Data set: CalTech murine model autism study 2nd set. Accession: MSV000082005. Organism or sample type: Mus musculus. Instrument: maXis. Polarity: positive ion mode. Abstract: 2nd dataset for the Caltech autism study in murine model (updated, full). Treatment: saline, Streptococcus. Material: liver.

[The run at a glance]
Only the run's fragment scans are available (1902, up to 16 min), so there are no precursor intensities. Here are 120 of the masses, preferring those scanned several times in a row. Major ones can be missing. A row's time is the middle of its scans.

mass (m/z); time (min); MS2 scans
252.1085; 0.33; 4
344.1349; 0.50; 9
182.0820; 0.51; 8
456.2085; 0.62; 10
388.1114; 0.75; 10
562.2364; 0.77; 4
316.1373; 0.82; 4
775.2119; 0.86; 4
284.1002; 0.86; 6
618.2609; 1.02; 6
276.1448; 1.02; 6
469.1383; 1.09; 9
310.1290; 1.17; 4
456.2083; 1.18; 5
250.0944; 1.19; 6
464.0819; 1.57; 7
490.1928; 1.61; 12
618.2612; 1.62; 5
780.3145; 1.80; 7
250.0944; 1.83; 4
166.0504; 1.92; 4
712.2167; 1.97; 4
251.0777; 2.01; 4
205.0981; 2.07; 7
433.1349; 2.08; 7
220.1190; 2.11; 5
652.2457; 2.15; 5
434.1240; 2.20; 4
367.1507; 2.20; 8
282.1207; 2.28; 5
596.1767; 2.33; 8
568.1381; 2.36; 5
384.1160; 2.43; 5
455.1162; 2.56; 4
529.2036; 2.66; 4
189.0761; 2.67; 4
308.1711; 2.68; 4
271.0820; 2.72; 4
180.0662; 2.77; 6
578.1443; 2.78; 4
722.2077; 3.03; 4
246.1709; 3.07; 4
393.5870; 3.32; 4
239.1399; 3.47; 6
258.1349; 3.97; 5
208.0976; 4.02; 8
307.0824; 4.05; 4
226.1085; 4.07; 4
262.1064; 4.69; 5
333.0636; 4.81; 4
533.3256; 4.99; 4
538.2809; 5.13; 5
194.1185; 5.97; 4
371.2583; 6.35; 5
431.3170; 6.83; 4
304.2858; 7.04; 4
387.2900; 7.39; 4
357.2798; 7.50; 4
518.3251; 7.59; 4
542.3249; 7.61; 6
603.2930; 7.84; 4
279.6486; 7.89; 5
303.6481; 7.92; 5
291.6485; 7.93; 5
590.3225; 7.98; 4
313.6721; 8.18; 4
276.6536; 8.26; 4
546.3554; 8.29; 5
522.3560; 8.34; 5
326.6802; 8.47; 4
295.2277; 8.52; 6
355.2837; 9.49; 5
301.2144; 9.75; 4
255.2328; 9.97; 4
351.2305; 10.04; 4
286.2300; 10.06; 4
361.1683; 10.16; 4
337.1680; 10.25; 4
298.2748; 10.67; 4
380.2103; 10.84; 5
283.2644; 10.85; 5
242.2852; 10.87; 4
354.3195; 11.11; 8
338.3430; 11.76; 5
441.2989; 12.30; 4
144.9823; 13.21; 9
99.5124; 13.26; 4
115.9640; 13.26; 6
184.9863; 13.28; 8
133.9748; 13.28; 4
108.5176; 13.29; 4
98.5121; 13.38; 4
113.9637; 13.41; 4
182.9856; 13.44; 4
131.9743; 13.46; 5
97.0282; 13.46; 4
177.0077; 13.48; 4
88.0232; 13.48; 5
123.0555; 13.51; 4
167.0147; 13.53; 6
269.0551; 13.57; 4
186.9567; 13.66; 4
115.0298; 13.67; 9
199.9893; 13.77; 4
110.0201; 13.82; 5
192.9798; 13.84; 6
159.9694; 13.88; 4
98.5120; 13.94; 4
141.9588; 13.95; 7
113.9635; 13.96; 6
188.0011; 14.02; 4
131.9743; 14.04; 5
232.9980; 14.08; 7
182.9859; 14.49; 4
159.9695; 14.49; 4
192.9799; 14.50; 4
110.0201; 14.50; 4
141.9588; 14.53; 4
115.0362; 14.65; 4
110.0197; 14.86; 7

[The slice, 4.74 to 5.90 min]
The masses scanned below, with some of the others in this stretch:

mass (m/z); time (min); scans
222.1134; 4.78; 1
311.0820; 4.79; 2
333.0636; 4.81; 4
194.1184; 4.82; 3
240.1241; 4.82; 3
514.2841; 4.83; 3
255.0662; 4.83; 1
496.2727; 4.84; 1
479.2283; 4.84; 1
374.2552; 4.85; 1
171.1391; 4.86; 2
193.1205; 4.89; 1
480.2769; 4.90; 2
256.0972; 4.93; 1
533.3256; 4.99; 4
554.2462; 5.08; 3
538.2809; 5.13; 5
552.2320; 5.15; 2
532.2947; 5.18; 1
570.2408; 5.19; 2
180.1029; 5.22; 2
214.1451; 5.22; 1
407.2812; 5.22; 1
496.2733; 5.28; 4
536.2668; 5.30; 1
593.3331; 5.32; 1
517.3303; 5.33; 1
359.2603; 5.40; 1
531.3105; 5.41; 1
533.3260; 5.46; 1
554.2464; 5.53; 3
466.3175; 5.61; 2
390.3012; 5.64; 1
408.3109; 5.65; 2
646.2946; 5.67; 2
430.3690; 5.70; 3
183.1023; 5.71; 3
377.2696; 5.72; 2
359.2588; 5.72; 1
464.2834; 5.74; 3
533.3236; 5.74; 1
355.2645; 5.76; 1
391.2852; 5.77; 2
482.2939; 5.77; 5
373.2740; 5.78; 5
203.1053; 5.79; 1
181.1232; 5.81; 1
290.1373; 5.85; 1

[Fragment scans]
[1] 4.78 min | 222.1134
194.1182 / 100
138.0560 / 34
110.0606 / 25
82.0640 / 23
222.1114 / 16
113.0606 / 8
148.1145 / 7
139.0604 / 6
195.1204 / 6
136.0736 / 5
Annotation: Ion C12H16NO3+, likely [M+H]+ of C12H15NO3; structure open. This scan alone may not settle the call.
Peak formulas, by exact mass: 222.1114: precursor; 194.1182: C11H16NO2+; 138.0560: C7H8NO2+; 113.0606: C6H9O2+; 110.0606: C6H8NO+

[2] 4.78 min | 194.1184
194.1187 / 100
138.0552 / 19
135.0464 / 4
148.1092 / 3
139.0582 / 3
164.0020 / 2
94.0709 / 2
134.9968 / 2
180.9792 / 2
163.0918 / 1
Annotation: Ion C11H16NO2+, likely [M+H]+ of C11H15NO2; structure open.
Peak formulas, by exact mass: 194.1187: precursor; 138.0552: C7H8NO2+

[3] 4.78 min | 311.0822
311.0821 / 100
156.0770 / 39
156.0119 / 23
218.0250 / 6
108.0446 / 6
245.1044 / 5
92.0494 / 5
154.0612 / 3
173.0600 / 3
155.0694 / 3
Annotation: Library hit: Sulfadimethoxine; C12H14N4O4S; [M+H]+; COc1cc(NS(=O)(=O)c2ccc(N)cc2)nc(OC)n1. Could also be Sulfadoxine (COc1ncnc(NS(=O)(=O)c2ccc(N)cc2)c1OC).
Peak formulas, by exact mass: 311.0821: precursor; 245.1044: C12H13N4O2+; 218.0250: C9H6N4OS+•; 156.0770: C6H10N3O2+; 156.0119: C6H6NO2S+; 154.0612: C6H8N3O2+; 108.0446: C6H6NO+; 92.0494: C6H6N+

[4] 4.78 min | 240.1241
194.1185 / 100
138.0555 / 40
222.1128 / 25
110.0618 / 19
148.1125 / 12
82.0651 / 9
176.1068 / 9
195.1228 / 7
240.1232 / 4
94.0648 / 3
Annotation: Ion C12H18NO4+, likely [M+H]+ of C12H17NO4; structure open.
Peak formulas, by exact mass: 240.1232: precursor; 222.1128: C12H16NO3+; 194.1185: C11H16NO2+; 176.1068: C11H14NO+; 148.1125: C10H14N+; 138.0555: C7H8NO2+; 82.0651: C5H8N+

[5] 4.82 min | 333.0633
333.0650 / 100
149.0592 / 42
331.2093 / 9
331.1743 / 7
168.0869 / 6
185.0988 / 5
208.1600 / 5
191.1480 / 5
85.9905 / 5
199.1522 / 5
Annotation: Comes out with scan 3, and the two masses fit one molecule, C12H14N4O4S, as [M+H]+ there and [M+Na]+ here. [M+Na]+ of C12H14N4O4S; probably Sulfadimethoxine, COc1cc(NS(=O)(=O)c2ccc(N)cc2)nc(OC)n1 or a near isomer. This ion alone may not settle the call.
Peak formulas, by exact mass: 333.0650: precursor; 149.0592: C9H9O2+

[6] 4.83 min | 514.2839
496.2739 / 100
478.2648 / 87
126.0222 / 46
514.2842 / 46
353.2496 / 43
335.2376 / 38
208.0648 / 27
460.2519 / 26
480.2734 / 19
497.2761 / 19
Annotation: Ion C26H44NO7S+, likely [M+H]+ of C26H43NO7S; structure open.
Peak formulas, by exact mass: 514.2842: precursor; 496.2739: C26H42NO6S+; 478.2648: C26H40NO5S+; 460.2519: C26H38NO4S+; 353.2496: C24H33O2+; 335.2376: C24H31O+; 208.0648: C7H14NO4S+; 126.0222: C2H8NO3S+
Structure candidates for C26H43NO7S [M+H]+, most likely first: CC(CCC(=O)NCCS(=O)(=O)O)C1CCC2C3C(=O)C(O)C4CC(O)CCC4(C)C3CCC12C (in silico) 11%; 7-oxo-taurodeoxycholate, CC(CCC(=O)NCCS(=O)(=O)O)C1CCC2C3C(=O)CC4CC(O)CCC4(C)C3CC(O)C12C 9%; other 80%

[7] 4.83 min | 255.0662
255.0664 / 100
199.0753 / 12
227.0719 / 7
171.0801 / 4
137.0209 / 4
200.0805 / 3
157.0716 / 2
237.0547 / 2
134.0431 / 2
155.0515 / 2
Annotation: Ion C15H11O4+, likely [M+H]+ of C15H10O4; structure open.
Peak formulas, by exact mass: 255.0664: precursor; 237.0547: C15H9O3+; 227.0719: C14H11O3+; 199.0753: C13H11O2+; 171.0801: C12H11O+

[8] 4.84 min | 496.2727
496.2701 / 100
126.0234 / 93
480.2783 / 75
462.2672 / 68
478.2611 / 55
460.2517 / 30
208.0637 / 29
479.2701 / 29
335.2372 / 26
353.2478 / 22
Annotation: Comes out with scan 6, and the two masses fit one molecule, C26H43NO7S, as [M+H]+ there and [M+H-H2O]+ here. Without that clue: Losses from the precursor: H2O to 478.2611, 2 H2O to 460.2517.

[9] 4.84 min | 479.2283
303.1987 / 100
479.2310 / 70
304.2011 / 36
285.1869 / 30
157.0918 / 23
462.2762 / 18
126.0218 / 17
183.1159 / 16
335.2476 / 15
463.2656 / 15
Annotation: Tentative composition C25H35O9+. This scan alone may not settle the call.

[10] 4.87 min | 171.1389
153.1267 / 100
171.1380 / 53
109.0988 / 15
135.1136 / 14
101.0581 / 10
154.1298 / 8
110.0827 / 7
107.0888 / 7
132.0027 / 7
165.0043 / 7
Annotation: Composition C10H19O2+; not identified further. This scan alone may not settle the call.

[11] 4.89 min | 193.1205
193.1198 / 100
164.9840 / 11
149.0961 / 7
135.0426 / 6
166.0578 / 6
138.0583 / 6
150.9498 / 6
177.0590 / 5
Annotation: Tentative composition C10H18NaO2+.

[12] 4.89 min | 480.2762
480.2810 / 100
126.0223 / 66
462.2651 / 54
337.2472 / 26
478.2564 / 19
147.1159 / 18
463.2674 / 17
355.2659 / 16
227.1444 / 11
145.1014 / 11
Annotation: Composition C26H42NO5S+; not identified further. This scan alone may not settle the call.

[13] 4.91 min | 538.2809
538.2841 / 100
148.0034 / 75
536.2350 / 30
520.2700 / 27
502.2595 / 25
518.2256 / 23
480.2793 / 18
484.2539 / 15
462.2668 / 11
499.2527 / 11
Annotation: Ion C26H45NNaO7S+, likely [M+Na]+ of C26H45NO7S; structure open. Class: Steroids and steroid derivatives.
Peak formulas, by exact mass: 538.2841: precursor; 520.2700: C26H43NNaO6S+; 480.2793: C26H42NO5S+

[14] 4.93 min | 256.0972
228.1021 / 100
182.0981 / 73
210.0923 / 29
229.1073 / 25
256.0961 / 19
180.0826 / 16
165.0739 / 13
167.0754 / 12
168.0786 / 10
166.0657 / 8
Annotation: Composition C15H14NO3+; not identified further. This scan alone may not settle the call.

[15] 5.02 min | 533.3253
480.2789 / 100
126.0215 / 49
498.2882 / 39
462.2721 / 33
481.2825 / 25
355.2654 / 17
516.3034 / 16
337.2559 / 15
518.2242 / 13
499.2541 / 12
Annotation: Tentatively taurohyocholic acid, CC(CCC(=O)NCCS(=O)(=O)O)C1CCC2C3C(O)C(O)C4CC(O)CCC4(C)C3CCC12C or a related isomer (C26H45NO7S, [M+NH4]+). Class: Steroids and steroid derivatives.
Peak formulas, by exact mass: 498.2882: C26H44NO6S+; 480.2789: C26H42NO5S+; 355.2654: C24H35O2+; 337.2559: C21H37OS+
Structure candidates for C26H45NO7S [M+NH4]+, most likely first: taurohyocholic acid, CC(CCC(=O)NCCS(=O)(=O)O)C1CCC2C3C(O)C(O)C4CC(O)CCC4(C)C3CCC12C 12%; other 88%

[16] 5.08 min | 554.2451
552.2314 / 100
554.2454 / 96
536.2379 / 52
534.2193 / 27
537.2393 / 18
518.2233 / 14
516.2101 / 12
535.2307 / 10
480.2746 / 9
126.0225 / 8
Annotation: Losses from the precursor: 2 H2O to 518.2233. Candidate ion formulas, none certain: C30H34F2N3O5+ 0.14.

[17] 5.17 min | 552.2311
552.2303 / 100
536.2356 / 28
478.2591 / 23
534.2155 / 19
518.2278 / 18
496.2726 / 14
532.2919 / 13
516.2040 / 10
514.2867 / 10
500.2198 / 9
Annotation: Not annotated.

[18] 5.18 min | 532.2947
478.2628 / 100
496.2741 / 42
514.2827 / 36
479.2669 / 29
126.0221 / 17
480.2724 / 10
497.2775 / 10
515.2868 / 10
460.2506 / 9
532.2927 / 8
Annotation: Tentatively CC(CC(O)C(=O)NCCS(=O)(=O)O)C1CCC2C3C(O)CC4CC(O)CCC4(C)C3CC(O)C12C or a related isomer (C26H45NO8S, [M+H]+). Class: Steroids and steroid derivatives.
Peak formulas, by exact mass: 532.2927: precursor; 514.2827: C26H44NO7S+; 496.2741: C26H42NO6S+; 478.2628: C26H40NO5S+; 126.0221: C2H8NO3S+
Structure candidates for C26H45NO8S [M+H]+, most likely first: CC(CC(O)C(=O)NCCS(=O)(=O)O)C1CCC2C3C(O)CC4CC(O)CCC4(C)C3CC(O)C12C 20%; CC(CC(O)C(=O)NCCS(=O)(=O)O)C1CC(O)C2C3C(O)CC4CC(O)CCC4(C)C3CCC12C 3%; other 77%

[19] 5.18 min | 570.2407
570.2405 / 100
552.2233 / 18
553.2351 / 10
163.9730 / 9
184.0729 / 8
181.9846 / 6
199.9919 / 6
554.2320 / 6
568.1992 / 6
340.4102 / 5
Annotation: No confident match or formula.

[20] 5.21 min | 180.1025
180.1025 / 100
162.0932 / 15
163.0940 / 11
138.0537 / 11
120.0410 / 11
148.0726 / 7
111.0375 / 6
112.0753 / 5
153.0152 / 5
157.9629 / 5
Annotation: Ion C10H14NO2+, likely [M+H]+ of C10H13NO2; structure open.

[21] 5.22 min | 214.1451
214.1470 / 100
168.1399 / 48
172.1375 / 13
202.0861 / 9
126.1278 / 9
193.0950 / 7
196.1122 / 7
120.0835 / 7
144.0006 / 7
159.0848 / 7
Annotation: Losses from the precursor: CH2O2 to 168.1399. By mass alone: 126.1278 C8H16N+.

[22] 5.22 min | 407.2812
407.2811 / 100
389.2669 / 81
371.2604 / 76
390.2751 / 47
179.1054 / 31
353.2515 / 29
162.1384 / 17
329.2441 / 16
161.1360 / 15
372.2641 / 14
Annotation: Ion C24H39O5+, likely [M+H]+ of C24H38O5; structure open.

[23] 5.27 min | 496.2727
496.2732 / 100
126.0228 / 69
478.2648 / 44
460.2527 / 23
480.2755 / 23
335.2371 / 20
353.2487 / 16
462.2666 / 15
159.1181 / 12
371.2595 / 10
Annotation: Ion C26H42NO6S+, likely [M+H]+ of C26H41NO6S; structure open.
Peak formulas, by exact mass: 496.2732: precursor; 478.2648: C26H40NO5S+; 460.2527: C26H38NO4S+; 371.2595: C24H35O3+; 353.2487: C24H33O2+; 335.2371: C24H31O+; 159.1181: C12H15+; 126.0228: C2H8NO3S+
Structure candidates for C26H41NO6S [M+H]+, most likely first: CC(CCC(=O)NCCS(=O)(=O)O)C1CCC2C3CCC4CC(=O)CCC4(C)C3=CC(O)C12C (in silico) 10%; CC(CCC(=O)NCCS(=O)(=O)O)C1CCC2C3C(=O)C=C4CC(O)CCC4(C)C3CCC12C (in silico) 4%; CC(CCC(=O)NCCS(=O)(=O)O)C1CCC2C3=C(C(=O)CC21C)C1(C)CCC(O)CC1CC3 (in silico) 4%; other 82%

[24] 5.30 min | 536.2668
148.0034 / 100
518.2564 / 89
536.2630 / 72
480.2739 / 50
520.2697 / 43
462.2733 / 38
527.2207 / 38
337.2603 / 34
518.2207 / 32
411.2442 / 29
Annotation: Ion C26H43NNaO7S+, likely [M+Na]+ of C26H43NO7S; structure open.

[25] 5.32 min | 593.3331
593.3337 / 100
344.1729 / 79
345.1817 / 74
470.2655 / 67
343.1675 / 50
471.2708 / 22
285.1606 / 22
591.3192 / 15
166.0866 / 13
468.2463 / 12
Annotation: Ion C33H45N4O6+, likely [M+H]+ of C33H44N4O6; structure open. Class: Tetrapyrroles and derivatives.
Peak formulas, by exact mass: 593.3337: precursor; 470.2655: C26H36N3O5+; 345.1817: C19H25N2O4+; 344.1729: C19H24N2O4+•; 343.1675: C19H23N2O4+; 285.1606: C17H21N2O2+; 166.0866: C9H12NO2+
Structure candidates for C33H44N4O6 [M+H]+, most likely first: CCC1=C(C)C(=O)NC1CC1=NC(=Cc2[nH]c(CC3NC(=O)C(CC)C3C)c(C)c2CCC(=O)O)C(CCC(=O)O)=C1C (in silico) 12%; CCC=C(C)C(Cc1[nH]c(C=C2N=C(CC3NC(=O)C(C)=C3CC)C(C)=C2CCC(=O)O)c(CCC(=O)O)c1C)NC=O 4%; other 84%

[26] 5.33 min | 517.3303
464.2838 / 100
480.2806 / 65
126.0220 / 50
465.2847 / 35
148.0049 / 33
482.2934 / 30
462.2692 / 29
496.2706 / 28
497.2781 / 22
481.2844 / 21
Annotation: Tentatively Taurodeoxycholic acid, CC(CCC(=O)NCCS(=O)(=O)O)C1CCC2C3CCC4CC(O)CCC4(C)C3CC(O)C12C or a related isomer (C26H45NO6S, [M+NH4]+).

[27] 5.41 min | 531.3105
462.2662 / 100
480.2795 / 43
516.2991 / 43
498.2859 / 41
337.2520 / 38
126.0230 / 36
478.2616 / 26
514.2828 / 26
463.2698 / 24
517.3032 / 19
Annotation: Tentative composition C26H47N2O7S+. Class: Steroids and steroid derivatives.
Peak formulas, by exact mass: 514.2828: C26H44NO7S+; 478.2616: C26H40NO5S+; 126.0230: C2H8NO3S+
Structure candidates for C26H43NO7S [M+NH4]+, most likely first: 7-oxo-taurodeoxycholate, CC(CCC(=O)NCCS(=O)(=O)O)C1CCC2C3C(=O)CC4CC(O)CCC4(C)C3CC(O)C12C 22%; CC(CCC(=O)NCCS(=O)(=O)O)C1CCC23C4C(CC(O)C12C)C1(C)CCC(O)CC1CC43O 8%; CC(CCC(=O)NCCS(=O)(=O)O)C1CCC2C3C(=CC(O)C12C)C1(C)CCC(O)CC1CC3O 3%; other 67%

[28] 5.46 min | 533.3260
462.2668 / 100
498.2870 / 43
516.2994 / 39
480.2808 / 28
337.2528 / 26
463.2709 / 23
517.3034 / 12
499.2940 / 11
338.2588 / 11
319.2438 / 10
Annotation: Tentative: Taurocholic acid (C26H45NO7S, [M+NH4]+), CC(CCC(=O)NCCS(=O)(=O)O)C1CCC2C3C(O)CC4CC(O)CCC4(C)C3CC(O)C12C, or a close isomer.
Peak formulas, by exact mass: 516.2994: C26H46NO7S+; 498.2870: C26H44NO6S+; 480.2808: C26H42NO5S+; 462.2668: C26H40NO4S+; 319.2438: C24H31+

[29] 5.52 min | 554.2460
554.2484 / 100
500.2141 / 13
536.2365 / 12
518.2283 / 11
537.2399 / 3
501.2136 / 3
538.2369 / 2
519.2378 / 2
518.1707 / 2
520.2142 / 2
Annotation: Losses from the precursor: H2O to 536.2365, 3 H2O to 500.2141.

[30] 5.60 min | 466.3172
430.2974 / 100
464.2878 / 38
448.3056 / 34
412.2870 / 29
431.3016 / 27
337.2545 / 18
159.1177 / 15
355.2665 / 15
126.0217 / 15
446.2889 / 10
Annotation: Tentatively glycohyocholic acid, CC(CCC(=O)NCC(=O)O)C1CCC2C3C(O)C(O)C4CC(O)CCC4(C)C3CCC12C or a related isomer (C26H43NO6, [M+H]+). Class: Steroids and steroid derivatives.
Peak formulas, by exact mass: 448.3056: C26H42NO5+; 430.2974: C26H40NO4+; 412.2870: C26H38NO3+; 337.2545: C24H33O+; 159.1177: C12H15+

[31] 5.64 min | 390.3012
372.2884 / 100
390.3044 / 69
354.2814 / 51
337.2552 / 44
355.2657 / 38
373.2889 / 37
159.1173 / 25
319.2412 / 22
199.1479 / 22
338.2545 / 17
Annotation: Losses from the precursor: 2 H2O to 354.2814. By mass alone: 159.1173 C12H15+.

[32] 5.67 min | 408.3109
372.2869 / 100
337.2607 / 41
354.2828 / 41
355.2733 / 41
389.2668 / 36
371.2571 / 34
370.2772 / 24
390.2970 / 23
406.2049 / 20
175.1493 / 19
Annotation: Tentative composition C24H42NO4+.

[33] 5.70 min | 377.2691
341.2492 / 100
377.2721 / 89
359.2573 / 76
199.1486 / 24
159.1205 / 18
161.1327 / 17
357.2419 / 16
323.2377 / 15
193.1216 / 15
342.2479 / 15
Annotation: Losses from the precursor: H2O to 359.2573, 2 H2O to 341.2492, 3 H2O to 323.2377. Candidate ion formulas, none certain: C23H37O4+ 0.92. Under C23H37O4+: fragment formulas: 359.2573 C23H35O3+, 341.2492 C23H33O2+, 323.2377 C23H31O+, 199.1486 C15H19+, 161.1327 C12H17+.

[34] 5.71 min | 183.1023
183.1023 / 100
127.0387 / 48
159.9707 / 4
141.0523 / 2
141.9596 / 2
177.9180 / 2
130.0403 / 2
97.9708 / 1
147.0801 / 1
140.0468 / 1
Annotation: Ion C10H15O3+, likely [M+H]+ of C10H14O3; structure open. This scan alone may not settle the call.
Peak formulas, by exact mass: 183.1023: precursor; 127.0387: C6H7O3+
Structure candidates for C10H14O3 [M+H]+, most likely first: 3-butoxy-2-methylpyran-4-one, CCCCOc1c(C)occc1=O 10%; other 90%

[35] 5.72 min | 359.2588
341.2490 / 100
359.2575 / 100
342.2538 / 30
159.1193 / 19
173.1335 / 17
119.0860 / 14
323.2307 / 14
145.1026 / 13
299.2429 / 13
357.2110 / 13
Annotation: Composition C23H35O3+; not identified further.

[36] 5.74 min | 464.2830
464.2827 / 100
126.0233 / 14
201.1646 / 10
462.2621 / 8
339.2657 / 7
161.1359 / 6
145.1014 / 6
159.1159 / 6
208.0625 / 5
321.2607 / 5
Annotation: Composition C26H42NO4S+; not identified further.

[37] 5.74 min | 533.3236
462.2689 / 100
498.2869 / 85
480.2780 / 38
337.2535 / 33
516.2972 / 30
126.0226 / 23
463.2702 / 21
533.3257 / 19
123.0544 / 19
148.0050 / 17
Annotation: Tentative composition C29H45N2O7+.

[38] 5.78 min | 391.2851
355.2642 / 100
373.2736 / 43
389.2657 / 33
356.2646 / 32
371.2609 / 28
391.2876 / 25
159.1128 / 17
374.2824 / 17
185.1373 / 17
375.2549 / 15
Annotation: Composition C24H39O4+; not identified further.

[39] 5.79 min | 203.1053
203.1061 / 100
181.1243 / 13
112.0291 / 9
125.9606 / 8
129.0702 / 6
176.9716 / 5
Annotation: Tentative composition C11H16NaO2+. This ion alone may not settle the call.

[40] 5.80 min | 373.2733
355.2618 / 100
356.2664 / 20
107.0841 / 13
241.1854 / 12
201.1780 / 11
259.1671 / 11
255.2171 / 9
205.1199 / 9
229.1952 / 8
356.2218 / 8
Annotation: Tentative composition C24H37O3+.

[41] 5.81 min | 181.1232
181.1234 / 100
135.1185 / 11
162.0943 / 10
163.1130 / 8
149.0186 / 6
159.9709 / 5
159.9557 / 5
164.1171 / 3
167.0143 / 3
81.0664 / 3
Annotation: Ion C11H17O2+, likely [M+H]+ of C11H16O2; structure open.

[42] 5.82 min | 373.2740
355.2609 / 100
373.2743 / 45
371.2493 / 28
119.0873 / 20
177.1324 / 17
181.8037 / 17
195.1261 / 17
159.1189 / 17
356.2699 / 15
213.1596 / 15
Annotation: Tentative composition C24H37O3+. Some main peaks are unassigned, so the spectrum may be mixed.

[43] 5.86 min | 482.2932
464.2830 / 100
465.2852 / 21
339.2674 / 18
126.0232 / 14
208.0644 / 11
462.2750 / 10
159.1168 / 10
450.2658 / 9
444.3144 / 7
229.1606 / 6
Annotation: Losses from the precursor: H2O to 464.2830. By mass alone: 159.1168 C12H15+. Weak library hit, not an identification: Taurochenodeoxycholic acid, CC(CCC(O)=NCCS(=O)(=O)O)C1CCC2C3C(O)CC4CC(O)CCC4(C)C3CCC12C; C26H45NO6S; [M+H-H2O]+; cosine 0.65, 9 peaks.

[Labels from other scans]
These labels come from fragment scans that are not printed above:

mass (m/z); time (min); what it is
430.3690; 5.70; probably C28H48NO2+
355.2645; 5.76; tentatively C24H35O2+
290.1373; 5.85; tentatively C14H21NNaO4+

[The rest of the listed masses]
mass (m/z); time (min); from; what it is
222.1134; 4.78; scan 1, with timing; probably [M+H-H2O]+ of the molecule that gives 240.1241 (C12H17NO4)
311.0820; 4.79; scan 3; putatively Sulfadimethoxine or an isomer, C12H14N4O4S [M+H]+, often an added standard
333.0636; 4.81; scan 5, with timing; probably [M+Na]+ of the molecule that gives 311.0820 (putatively Sulfadimethoxine or an isomer), often an added standard
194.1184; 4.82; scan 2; probably C11H15NO2 [M+H]+
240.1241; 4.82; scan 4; probably C12H17NO4 [M+H]+
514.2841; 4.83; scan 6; probably C26H43NO7S [M+H]+
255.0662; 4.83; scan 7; probably C15H10O4 [M+H]+
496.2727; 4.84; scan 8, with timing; probably [M+H-H2O]+ of the molecule that gives 514.2841 (C26H43NO7S)
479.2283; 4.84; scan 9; tentatively C25H35O9+
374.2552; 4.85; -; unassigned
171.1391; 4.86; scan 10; probably C10H19O2+
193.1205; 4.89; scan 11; tentatively C10H18NaO2+
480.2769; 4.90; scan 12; probably C26H42NO5S+
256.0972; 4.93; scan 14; probably C15H14NO3+
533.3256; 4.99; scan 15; tentatively taurohyocholic acid or an isomer, C26H45NO7S [M+NH4]+
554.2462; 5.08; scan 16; unassigned
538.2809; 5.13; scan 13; probably C26H45NO7S [M+Na]+
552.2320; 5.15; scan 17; unassigned
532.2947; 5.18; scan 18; tentatively CC(CC(O)C(=O)NCCS(=O)(=O)O)C1CCC2C3C(O)CC4CC(O)CCC4(C)C3CC(O)C12C or an isomer, C26H45NO8S [M+H]+
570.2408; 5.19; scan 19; unassigned
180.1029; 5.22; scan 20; probably C10H13NO2 [M+H]+
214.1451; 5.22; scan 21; unassigned
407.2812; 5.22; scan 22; probably C24H38O5 [M+H]+
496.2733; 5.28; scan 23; probably C26H41NO6S [M+H]+
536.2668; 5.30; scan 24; probably C26H43NO7S [M+Na]+
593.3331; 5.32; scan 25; probably C33H44N4O6 [M+H]+
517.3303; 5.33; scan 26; tentatively Taurodeoxycholic acid or an isomer, C26H45NO6S [M+NH4]+
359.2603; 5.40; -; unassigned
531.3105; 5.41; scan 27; tentatively C26H47N2O7S+
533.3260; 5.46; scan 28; tentatively Taurocholic acid or an isomer, C26H45NO7S [M+NH4]+
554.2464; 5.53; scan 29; unassigned
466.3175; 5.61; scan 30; tentatively glycohyocholic acid or an isomer, C26H43NO6 [M+H]+
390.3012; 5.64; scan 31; unassigned
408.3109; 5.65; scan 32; tentatively C24H42NO4+
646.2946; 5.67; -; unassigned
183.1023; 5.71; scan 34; probably C10H14O3 [M+H]+
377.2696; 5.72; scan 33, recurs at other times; unassigned (perhaps background, or a peak's tail)
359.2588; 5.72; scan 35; probably C23H35O3+
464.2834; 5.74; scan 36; probably C26H42NO4S+
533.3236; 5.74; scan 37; tentatively C29H45N2O7+
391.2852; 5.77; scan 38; probably C24H39O4+
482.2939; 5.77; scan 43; unassigned
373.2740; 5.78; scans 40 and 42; tentatively C24H37O3+
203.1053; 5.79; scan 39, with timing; probably [M+Na]+ of the molecule that gives 181.1232 (C11H16O2)
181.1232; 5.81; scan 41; probably C11H16O2 [M+H]+

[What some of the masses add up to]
- At 4.79 min, 2 masses probably come from one molecule, putatively Sulfadimethoxine or an isomer (C12H14N4O4S), often an added standard: 311.0820 [M+H]+ and 333.0636 [M+Na]+.
- At 4.82 min, 2 masses probably come from one molecule, C12H17NO4: 240.1241 [M+H]+ and 222.1134 [M+H-H2O]+.
- At 4.83 min, 2 masses probably come from one molecule, C26H43NO7S: 514.2841 [M+H]+ and 496.2727 [M+H-H2O]+.
- At 5.81 min, 2 masses probably come from one molecule, C11H16O2: 181.1232 [M+H]+ and 203.1053 [M+Na]+.